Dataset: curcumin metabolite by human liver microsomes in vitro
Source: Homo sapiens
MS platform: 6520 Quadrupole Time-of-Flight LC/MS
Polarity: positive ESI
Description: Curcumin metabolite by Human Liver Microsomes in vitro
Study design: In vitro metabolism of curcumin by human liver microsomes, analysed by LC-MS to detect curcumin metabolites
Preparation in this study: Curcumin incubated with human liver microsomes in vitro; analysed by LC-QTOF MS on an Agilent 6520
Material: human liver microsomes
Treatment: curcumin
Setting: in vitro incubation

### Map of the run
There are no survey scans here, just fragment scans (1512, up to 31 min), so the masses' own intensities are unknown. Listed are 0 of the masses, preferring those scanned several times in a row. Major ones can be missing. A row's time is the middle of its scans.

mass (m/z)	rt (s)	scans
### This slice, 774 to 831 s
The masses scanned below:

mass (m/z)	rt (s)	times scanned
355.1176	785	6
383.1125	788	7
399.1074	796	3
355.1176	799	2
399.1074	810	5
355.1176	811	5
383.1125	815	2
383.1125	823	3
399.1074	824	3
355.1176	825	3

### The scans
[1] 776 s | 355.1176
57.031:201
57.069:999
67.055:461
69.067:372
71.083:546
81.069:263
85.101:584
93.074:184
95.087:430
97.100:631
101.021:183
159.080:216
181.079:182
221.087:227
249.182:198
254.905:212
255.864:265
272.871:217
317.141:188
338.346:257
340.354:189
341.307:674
Best ion formula, uncertain: C20H19O6+. Much of the strong signal is not assigned to this ion.

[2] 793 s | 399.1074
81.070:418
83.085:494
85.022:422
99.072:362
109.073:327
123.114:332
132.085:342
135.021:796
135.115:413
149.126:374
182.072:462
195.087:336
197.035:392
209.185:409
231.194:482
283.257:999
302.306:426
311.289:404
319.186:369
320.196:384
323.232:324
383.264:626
Best ion formula, uncertain: C21H19O8+. A better scan would help confirm this. Much of the strong signal is not assigned to this ion.

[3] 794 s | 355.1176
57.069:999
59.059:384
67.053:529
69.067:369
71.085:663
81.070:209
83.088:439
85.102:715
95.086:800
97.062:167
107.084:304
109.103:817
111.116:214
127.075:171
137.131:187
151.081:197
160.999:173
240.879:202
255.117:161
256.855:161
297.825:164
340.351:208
Best ion formula, uncertain: C20H19O6+. Much of the strong signal is not assigned to this ion.

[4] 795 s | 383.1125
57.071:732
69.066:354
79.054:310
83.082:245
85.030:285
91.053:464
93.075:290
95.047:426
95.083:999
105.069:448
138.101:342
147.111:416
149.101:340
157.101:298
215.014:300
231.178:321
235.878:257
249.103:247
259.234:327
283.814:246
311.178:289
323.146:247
Fragments with one fitting formula: 157.101 C12H13+, 105.069 C8H9+, 79.054 C6H7+, 57.071 C4H9+.

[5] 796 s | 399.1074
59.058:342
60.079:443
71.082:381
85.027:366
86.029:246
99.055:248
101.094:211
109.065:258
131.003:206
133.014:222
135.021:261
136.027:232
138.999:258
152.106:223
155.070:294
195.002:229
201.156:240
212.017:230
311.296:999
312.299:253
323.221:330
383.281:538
Best ion formula, uncertain: C21H19O8+. A better scan would help confirm this. Much of the strong signal is not assigned to this ion.

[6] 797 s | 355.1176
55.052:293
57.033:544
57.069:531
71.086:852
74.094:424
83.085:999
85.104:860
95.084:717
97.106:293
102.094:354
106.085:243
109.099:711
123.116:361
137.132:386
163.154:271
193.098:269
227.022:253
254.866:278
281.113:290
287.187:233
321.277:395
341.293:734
Best ion formula, uncertain: C20H19O6+. Much of the strong signal is not assigned to this ion.

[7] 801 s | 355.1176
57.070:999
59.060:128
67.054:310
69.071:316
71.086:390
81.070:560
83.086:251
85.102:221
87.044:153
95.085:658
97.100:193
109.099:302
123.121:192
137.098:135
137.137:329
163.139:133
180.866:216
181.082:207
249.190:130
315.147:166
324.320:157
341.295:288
Fragments with one fitting formula: 97.100 C7H13+, 95.085 C7H11+, 87.044 C4H7O2+, 85.102 C6H13+, 83.086 C6H11+, 81.070 C6H9+, 71.086 C5H11+, 67.054 C5H7+, 59.060 C2H7N2+, 57.070 C4H9+.

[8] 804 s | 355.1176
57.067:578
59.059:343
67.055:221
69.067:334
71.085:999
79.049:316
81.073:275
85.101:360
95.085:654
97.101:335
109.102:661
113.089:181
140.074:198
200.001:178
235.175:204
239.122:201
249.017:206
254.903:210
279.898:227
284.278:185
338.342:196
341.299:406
Best ion formula, uncertain: C20H19O6+. Much of the strong signal is not assigned to this ion.

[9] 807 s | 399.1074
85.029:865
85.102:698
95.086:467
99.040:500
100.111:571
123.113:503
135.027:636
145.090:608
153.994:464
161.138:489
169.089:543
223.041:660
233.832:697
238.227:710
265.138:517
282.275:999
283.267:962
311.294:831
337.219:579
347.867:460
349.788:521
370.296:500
Best ion formula, uncertain: C21H19O8+. A better scan would help confirm this. Much of the strong signal is not assigned to this ion.

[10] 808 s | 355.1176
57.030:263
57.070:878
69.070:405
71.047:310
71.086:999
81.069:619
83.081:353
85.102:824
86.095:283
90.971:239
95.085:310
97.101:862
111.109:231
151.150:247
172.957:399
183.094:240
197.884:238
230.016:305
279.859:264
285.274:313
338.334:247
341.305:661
Fragments with one fitting formula: 97.101 C7H13+, 95.085 C7H11+, 85.102 C6H13+, 71.086 C5H11+, 69.070 C5H9+, 57.070 C4H9+.

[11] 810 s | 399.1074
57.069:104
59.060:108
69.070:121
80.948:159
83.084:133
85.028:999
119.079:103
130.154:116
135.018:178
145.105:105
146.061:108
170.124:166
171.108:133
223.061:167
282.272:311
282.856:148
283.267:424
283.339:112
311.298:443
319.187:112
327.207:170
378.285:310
Best ion formula, uncertain: C21H19O8+. Much of the strong signal is not assigned to this ion.

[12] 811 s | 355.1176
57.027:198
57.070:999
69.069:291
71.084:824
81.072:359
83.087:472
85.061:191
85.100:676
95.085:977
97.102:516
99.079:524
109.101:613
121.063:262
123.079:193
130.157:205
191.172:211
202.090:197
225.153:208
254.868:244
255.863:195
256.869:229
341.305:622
Best ion formula, uncertain: C20H19O6+. A better scan would help confirm this.

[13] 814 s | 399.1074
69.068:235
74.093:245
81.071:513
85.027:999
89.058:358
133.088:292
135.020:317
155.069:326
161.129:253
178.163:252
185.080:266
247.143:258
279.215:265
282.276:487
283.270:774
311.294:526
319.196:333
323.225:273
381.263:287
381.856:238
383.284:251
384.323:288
Best ion formula, uncertain: C21H19O8+. A better scan would help confirm this. Much of the strong signal is not assigned to this ion.

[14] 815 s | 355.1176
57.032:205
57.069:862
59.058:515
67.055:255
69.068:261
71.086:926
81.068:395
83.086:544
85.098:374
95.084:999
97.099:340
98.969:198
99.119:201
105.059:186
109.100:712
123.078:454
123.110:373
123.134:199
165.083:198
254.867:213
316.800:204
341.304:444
Best ion formula, uncertain: C20H19O6+. A better scan would help confirm this. Much of the strong signal is not assigned to this ion.

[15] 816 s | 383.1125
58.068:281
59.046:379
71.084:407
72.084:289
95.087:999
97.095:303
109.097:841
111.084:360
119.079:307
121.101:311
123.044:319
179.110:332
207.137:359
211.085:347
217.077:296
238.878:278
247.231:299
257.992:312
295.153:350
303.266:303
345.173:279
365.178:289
Fragments with one fitting formula: 123.044 C7H7O2+, 121.101 C9H13+.

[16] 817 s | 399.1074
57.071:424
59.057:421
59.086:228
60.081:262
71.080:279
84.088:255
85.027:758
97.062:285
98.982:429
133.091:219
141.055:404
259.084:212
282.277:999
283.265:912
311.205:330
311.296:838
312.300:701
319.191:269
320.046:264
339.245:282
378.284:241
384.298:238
Best ion formula, uncertain: C21H19O8+. A better scan would help confirm this. Much of the strong signal is not assigned to this ion.

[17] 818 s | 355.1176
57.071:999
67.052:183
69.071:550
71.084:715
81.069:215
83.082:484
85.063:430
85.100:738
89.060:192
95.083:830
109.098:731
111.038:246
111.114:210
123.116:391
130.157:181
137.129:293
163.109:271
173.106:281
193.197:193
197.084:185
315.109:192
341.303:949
Best ion formula, uncertain: C20H19O6+. A better scan would help confirm this. Much of the strong signal is not assigned to this ion.

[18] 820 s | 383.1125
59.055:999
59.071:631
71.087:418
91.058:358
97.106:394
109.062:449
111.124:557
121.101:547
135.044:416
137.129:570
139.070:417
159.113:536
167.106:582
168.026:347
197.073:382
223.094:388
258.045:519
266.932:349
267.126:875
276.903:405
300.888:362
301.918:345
Fragments with one fitting formula: 121.101 C9H13+.

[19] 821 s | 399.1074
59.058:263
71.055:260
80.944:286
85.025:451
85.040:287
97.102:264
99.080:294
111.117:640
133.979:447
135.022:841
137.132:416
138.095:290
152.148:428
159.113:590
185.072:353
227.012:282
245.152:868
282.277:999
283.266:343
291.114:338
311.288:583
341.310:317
Best ion formula, uncertain: C21H19O8+. A better scan would help confirm this. Much of the strong signal is not assigned to this ion.

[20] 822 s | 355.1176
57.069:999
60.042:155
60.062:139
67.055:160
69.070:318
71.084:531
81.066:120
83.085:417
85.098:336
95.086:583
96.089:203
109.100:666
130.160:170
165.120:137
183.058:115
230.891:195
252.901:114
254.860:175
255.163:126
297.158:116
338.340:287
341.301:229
Best ion formula, uncertain: C20H19O6+.

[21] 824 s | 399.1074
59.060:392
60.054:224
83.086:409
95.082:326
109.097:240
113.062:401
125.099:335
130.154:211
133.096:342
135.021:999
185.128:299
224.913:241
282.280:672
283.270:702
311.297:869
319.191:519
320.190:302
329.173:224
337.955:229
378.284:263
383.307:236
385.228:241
Fragments with one fitting formula: 83.086 C6H11+, 59.060 C2H7N2+.

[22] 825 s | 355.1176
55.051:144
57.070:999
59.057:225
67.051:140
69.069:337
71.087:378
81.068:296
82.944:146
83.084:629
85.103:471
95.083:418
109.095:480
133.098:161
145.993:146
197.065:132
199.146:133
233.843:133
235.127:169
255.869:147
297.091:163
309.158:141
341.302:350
Best ion formula, uncertain: C20H19O6+. Much of the strong signal is not assigned to this ion.

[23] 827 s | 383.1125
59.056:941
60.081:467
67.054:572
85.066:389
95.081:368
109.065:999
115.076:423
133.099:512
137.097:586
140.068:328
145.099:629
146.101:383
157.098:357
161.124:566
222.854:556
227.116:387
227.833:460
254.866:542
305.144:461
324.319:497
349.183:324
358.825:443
Best ion formula, uncertain: C21H19O7+. Much of the strong signal is not assigned to this ion.

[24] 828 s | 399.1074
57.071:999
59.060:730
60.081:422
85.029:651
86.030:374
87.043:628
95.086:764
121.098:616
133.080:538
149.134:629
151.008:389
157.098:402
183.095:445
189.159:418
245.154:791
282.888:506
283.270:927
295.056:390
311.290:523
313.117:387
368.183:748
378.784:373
Fragments with one fitting formula: 95.086 C7H11+, 85.029 C4H5O2+, 60.081 C3H10N+, 59.060 C2H7N2+. Commonly read as 85.029 (the acylcarnitine marker), though other structures fit.

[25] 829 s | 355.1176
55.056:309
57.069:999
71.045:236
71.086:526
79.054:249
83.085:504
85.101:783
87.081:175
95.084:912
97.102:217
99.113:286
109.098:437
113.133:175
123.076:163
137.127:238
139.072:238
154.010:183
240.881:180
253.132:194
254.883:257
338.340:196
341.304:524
Best ion formula, uncertain: C20H19O6+. A better scan would help confirm this.

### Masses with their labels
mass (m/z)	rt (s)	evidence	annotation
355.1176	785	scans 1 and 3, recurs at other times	tentatively C20H19O6+ (the spectrum may be mixed) (perhaps background, or a peak's tail)
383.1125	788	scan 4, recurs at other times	unknown (perhaps background, or a peak's tail)
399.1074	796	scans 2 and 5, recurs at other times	tentatively C21H19O8+ (the spectrum may be mixed) (perhaps background, or a peak's tail)
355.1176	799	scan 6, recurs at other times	tentatively C20H19O6+ (the spectrum may be mixed) (perhaps background, or a peak's tail)
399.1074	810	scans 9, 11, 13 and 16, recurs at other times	tentatively C21H19O8+ (the spectrum may be mixed) (perhaps background, or a peak's tail)
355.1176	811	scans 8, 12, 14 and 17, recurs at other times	tentatively C20H19O6+ (the spectrum may be mixed) (perhaps background, or a peak's tail)
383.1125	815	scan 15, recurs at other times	unknown (perhaps background, or a peak's tail)
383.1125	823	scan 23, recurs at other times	tentatively C21H19O7+ (the spectrum may be mixed) (perhaps background, or a peak's tail)
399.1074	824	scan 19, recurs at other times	tentatively C21H19O8+ (the spectrum may be mixed) (perhaps background, or a peak's tail)
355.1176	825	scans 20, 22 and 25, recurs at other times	tentatively C20H19O6+ (perhaps background, or a peak's tail)